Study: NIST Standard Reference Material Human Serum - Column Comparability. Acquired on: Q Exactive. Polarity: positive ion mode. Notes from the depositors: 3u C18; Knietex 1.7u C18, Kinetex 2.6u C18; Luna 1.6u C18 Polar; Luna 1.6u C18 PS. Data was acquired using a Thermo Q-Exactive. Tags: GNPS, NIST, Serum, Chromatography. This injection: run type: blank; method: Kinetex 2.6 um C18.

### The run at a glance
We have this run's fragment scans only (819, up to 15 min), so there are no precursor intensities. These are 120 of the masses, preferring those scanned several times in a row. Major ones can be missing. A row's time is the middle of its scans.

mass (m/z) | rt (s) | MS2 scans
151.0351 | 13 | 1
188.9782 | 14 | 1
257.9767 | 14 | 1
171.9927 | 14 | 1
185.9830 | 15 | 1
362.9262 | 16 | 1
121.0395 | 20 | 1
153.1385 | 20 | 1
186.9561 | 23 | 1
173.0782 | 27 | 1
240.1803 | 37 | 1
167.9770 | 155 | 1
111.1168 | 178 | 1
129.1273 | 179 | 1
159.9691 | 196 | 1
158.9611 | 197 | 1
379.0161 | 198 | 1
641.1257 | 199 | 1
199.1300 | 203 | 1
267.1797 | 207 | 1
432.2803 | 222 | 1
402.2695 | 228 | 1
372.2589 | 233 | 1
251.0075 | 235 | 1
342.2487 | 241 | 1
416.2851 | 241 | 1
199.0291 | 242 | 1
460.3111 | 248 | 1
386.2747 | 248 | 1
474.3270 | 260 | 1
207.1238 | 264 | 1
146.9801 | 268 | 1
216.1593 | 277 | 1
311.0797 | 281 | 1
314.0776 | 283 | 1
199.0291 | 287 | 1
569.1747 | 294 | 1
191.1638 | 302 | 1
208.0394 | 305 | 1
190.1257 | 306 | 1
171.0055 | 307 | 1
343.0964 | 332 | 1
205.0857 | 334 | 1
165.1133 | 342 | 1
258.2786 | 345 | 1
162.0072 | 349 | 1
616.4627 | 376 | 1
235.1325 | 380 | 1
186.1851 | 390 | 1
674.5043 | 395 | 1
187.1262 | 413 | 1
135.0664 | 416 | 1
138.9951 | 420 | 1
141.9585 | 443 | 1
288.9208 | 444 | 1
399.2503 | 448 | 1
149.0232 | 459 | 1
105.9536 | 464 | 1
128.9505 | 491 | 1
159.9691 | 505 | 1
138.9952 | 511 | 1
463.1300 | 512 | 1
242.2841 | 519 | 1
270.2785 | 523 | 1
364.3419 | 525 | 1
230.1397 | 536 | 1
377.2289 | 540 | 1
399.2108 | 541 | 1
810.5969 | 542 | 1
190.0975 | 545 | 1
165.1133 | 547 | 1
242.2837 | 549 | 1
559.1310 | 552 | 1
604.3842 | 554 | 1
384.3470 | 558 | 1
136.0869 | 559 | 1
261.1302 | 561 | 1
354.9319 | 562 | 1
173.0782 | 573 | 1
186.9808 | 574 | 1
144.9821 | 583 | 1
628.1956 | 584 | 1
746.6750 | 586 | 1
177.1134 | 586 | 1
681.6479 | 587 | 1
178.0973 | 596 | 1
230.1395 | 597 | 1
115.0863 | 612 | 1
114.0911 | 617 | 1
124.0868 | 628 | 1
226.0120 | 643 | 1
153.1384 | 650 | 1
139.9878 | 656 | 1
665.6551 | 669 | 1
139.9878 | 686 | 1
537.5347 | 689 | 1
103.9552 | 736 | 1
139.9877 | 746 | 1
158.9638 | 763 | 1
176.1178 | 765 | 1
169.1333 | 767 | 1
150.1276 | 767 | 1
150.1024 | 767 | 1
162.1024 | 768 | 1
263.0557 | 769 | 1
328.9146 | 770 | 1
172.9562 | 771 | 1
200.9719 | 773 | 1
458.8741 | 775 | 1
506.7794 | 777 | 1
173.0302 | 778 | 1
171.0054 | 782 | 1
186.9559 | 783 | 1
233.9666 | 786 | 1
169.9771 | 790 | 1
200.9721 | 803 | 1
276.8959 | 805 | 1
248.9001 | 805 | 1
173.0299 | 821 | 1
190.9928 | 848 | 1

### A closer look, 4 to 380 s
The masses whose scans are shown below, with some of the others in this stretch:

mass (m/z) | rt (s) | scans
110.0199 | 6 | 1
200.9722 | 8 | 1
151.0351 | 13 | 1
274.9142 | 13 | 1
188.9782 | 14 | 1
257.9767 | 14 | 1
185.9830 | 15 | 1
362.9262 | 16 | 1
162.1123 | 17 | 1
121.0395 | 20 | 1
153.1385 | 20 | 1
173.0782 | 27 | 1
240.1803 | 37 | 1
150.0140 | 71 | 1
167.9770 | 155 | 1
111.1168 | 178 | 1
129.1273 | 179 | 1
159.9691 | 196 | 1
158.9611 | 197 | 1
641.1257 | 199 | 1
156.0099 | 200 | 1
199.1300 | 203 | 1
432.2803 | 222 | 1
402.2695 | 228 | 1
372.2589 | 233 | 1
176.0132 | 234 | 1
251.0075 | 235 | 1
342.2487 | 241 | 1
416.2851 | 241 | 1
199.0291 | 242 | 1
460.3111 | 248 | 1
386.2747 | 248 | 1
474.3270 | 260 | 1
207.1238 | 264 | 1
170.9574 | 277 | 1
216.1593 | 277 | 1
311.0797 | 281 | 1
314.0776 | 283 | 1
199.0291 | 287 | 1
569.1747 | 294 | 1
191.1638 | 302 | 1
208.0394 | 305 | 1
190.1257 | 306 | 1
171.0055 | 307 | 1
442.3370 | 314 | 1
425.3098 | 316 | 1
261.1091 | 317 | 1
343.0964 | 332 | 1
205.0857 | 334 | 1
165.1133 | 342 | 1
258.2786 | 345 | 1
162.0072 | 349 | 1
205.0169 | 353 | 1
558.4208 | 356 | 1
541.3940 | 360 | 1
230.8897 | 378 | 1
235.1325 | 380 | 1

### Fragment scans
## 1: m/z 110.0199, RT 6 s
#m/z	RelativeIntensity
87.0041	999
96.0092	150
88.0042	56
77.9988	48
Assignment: Reads as inorganic or metal-containing ion. Confidence 0.92.

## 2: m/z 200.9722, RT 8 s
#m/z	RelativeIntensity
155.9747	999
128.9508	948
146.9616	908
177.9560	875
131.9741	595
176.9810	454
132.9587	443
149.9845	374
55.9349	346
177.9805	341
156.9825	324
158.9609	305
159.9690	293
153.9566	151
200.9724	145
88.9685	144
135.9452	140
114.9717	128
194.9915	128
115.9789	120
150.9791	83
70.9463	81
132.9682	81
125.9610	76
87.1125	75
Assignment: Probably not a sample metabolite as such: iron adduct ion, FeC5H7NO4+. This scan alone may not settle the call. Confidence 0.95.

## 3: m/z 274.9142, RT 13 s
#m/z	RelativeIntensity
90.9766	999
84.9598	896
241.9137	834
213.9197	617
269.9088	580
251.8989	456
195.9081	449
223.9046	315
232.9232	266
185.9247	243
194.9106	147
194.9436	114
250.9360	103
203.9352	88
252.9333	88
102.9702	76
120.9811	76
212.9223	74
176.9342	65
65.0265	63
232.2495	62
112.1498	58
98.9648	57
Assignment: Reads as inorganic or metal-containing ion. Confidence 0.80.

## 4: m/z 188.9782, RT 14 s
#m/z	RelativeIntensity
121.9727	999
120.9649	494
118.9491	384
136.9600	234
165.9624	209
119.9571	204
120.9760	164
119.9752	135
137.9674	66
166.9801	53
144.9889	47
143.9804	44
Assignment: Reads as inorganic or metal-containing ion. Confidence 0.80.

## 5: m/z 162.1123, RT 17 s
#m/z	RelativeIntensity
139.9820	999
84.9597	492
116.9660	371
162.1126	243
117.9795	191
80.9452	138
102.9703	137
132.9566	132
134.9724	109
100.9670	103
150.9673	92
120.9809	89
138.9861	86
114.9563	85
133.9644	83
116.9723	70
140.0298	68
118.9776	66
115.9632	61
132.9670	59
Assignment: The ion is C7H16NO3+. Some main peaks are unassigned, so the spectrum may be mixed.

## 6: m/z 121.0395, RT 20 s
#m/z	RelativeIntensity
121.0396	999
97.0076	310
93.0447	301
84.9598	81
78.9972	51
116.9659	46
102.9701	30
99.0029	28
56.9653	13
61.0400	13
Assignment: The ion is C6H5N2O+.

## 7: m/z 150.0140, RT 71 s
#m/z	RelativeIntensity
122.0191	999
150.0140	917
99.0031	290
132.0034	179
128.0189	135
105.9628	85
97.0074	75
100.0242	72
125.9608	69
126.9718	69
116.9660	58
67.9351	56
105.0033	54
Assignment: Losses from the precursor: H2O to 132.0034, CO to 122.0191.

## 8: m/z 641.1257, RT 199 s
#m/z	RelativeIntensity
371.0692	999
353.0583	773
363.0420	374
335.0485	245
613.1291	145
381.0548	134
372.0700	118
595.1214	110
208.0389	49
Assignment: Formula candidates: C29H25N2O15+ 0.21. Losses from the precursor: CO to 613.1291, CH2O2 to 595.1214.

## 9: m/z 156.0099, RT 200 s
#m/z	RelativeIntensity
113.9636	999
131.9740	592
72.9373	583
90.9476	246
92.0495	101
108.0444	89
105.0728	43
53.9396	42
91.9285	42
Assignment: Reads as inorganic or metal-containing ion. Confidence 0.80.

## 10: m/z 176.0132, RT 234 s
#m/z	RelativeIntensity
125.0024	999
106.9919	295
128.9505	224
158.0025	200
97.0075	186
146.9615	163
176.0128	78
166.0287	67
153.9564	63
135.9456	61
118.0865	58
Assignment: Losses from the precursor: H2O to 158.0025.

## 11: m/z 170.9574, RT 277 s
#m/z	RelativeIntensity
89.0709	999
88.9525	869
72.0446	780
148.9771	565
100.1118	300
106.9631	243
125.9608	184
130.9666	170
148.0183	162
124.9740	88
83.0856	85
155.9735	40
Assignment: No confident match or formula.

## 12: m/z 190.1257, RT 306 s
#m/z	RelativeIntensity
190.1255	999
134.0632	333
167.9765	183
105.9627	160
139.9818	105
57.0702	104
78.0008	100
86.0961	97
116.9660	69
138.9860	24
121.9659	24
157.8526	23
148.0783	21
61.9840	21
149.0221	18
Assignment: Best ion formula, uncertain: C9H20NOS+. The call may need more than this one scan. Confidence 0.84.
Assigned peaks:
  190.1255 = C9H20NOS+ (precursor)
  148.0783 = C6H14NOS+ (C3H6 lost)
  134.0632 = C5H12NOS+ (C4H8 lost)
  86.0961 = C5H12N+
  78.0008 = CH4NOS+
  57.0702 = C4H9+

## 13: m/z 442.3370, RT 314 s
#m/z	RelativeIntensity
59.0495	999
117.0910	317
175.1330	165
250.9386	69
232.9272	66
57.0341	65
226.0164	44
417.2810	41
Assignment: Likely PPG (7), CC(O)COC(C)COC(C)COC(C)COC(C)COC(C)COC(C)CO (C21H44O8, [M+NH4]+). Confidence 0.84. Class: Organooxygen compounds.
Assigned peaks:
  175.1330 = C9H19O3+
  117.0910 = C6H13O2+
  59.0495 = C3H7O+
  57.0341 = C3H5O+
Possible structures for C21H44O8 [M+NH4]+ (probability):
  PPG (7), CC(O)COC(C)COC(C)COC(C)COC(C)COC(C)COC(C)CO 0.84
  CC(O)COCC(C)OCC(C)OCC(C)OCC(C)OCC(C)OCC(C)O 0.03
  something else 0.13

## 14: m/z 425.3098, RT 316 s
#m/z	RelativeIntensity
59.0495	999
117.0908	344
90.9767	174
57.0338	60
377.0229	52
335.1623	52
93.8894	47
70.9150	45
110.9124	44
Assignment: Comes out with scan 13, and together they fit one molecule, C21H44O8, as [M+NH4]+ there and [M+H]+ here. The ion is then C21H45O8+.
Assigned peaks:
  117.0908 = C6H13O2+
  59.0495 = C3H7O+
  57.0338 = C3H5O+

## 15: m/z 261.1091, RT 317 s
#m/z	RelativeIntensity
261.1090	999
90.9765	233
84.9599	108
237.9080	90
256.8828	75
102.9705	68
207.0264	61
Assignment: Reads as inorganic or metal-containing ion. Confidence 0.80.

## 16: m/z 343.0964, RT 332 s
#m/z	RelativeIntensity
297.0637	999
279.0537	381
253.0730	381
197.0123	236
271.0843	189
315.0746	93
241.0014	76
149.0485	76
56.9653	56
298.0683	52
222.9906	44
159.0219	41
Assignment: Reads as metal adduct ion. Confidence 0.51.

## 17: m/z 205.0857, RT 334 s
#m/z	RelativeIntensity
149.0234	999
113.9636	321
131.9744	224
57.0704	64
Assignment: Likely Monobutyl phthalate, CCCCOC(=O)c1ccccc1C(=O)O (C12H14O4, [M+H-H2O]+). Confidence 0.73. Class: Benzene and substituted derivatives.
Assigned peaks:
  149.0234 = C8H5O3+ (piece *C(=O)c1ccccc1C(=O)O)
  57.0704 = C4H9+ (piece *CCCC)
Possible structures for C12H14O4 [M+H-H2O]+ (probability):
  Monobutyl phthalate, CCCCOC(=O)c1ccccc1C(=O)O 0.73
  something else 0.27

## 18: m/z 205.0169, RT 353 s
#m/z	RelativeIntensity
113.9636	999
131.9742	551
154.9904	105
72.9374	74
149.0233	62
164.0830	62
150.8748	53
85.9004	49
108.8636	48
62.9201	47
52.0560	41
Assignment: Reads as inorganic or metal-containing ion. Confidence 0.80.

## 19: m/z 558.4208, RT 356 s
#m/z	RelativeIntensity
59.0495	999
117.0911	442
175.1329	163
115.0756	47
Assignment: C27H56O10, seen as [M+NH4]+; assigned to PPG (9), CC(O)COC(C)COC(C)COC(C)COC(C)COC(C)COC(C)COC(C)COC(C)CO. Confidence 0.96.
Assigned peaks:
  175.1329 = C9H19O3+
  117.0911 = C6H13O2+
  115.0756 = C6H11O2+
  59.0495 = C3H7O+
Possible structures for C27H56O10 [M+NH4]+ (probability):
  PPG (9), CC(O)COC(C)COC(C)COC(C)COC(C)COC(C)COC(C)COC(C)COC(C)CO 0.96
  something else 0.04

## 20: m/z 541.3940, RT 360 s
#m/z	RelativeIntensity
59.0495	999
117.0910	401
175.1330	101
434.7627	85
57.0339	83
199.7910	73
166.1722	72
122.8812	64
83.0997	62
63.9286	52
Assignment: Elutes with scan 19, and together they fit one molecule, C27H56O10, as [M+NH4]+ there and [M+H]+ here. Tentatively PPG (9), CC(O)COC(C)COC(C)COC(C)COC(C)COC(C)COC(C)COC(C)COC(C)CO (C27H56O10, [M+H]+). Confidence 0.59. Class: Organooxygen compounds.
Assigned peaks:
  175.1330 = C9H19O3+
  117.0910 = C6H13O2+
  59.0495 = C3H7O+
  57.0339 = C3H5O+
Possible structures for C27H56O10 [M+H]+ (probability):
  PPG (9), CC(O)COC(C)COC(C)COC(C)COC(C)COC(C)COC(C)COC(C)COC(C)CO 0.59
  something else 0.41

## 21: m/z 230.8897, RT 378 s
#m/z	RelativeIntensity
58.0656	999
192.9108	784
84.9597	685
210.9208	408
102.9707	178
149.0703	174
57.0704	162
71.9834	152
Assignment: Reads as inorganic or metal-containing ion. Confidence 0.80.

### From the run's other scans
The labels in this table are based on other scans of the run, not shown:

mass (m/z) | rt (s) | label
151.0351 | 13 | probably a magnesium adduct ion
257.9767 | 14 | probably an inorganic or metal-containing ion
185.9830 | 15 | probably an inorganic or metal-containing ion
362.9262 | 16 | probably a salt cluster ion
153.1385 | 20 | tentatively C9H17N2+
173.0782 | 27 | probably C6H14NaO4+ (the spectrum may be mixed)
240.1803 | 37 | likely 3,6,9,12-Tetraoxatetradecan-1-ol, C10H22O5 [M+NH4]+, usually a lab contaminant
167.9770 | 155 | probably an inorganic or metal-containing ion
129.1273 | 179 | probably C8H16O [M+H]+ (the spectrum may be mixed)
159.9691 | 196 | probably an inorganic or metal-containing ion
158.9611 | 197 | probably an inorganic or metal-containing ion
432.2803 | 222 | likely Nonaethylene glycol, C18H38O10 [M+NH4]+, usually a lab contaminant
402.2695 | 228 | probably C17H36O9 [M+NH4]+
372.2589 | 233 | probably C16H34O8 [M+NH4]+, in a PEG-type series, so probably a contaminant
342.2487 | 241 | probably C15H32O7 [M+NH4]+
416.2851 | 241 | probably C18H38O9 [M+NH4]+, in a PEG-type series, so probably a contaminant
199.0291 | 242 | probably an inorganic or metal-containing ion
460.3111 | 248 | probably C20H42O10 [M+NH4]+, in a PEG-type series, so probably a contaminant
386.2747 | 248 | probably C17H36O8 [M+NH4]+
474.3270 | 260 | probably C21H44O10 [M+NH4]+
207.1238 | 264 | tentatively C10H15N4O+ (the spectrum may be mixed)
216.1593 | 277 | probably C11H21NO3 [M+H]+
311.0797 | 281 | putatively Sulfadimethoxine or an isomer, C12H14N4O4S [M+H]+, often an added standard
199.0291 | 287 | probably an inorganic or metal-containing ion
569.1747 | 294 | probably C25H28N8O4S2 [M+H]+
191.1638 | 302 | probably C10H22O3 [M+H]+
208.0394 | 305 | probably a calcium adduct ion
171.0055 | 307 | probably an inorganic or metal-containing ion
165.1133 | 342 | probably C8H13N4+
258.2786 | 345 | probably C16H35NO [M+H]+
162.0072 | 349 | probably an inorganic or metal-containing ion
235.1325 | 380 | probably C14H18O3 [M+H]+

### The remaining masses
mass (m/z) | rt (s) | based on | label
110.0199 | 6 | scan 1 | probably an inorganic or metal-containing ion
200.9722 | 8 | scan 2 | probably an iron adduct ion
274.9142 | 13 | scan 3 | probably an inorganic or metal-containing ion
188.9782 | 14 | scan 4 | probably an inorganic or metal-containing ion
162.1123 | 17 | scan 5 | probably C7H16NO3+ (the spectrum may be mixed)
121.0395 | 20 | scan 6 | probably C6H5N2O+
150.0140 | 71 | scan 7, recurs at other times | unknown (perhaps background, or a peak's tail)
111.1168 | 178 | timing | probably [M+H-H2O]+ of the molecule that gives 129.1273 (C8H16O)
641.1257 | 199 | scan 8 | unknown
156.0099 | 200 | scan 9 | probably an inorganic or metal-containing ion
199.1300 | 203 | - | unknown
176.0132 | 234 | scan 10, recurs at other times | unknown (perhaps background, or a peak's tail)
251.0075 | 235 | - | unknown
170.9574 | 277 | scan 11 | unknown
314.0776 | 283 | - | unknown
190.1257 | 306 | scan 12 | tentatively C9H20NOS+
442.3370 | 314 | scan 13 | likely PPG (7), C21H44O8 [M+NH4]+, usually a lab contaminant
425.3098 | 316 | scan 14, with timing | probably [M+H]+ of the molecule that gives 442.3370 (likely PPG (7)), usually a lab contaminant
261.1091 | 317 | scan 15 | probably an inorganic or metal-containing ion
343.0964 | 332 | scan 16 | probably a metal adduct ion
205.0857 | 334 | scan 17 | likely Monobutyl phthalate, C12H14O4 [M+H-H2O]+, usually a lab contaminant
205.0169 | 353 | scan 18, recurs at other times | probably an inorganic or metal-containing ion (perhaps background, or a peak's tail)
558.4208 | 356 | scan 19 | PPG (9), C27H56O10 [M+NH4]+, usually a lab contaminant
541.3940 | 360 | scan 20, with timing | probably [M+H]+ of the molecule that gives 558.4208 (PPG (9)), usually a lab contaminant
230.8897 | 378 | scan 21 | probably an inorganic or metal-containing ion

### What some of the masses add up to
- At 179 s, 2 masses probably come from one molecule, C8H16O: 129.1273 [M+H]+ and 111.1168 [M+H-H2O]+.
- At 314 s, 2 masses probably come from one molecule, likely PPG (7) (C21H44O8), usually a lab contaminant: 442.3370 [M+NH4]+ and 425.3098 [M+H]+.
- At 356 s, 2 masses probably come from one molecule, PPG (9) (C27H56O10), usually a lab contaminant: 558.4208 [M+NH4]+ and 541.3940 [M+H]+.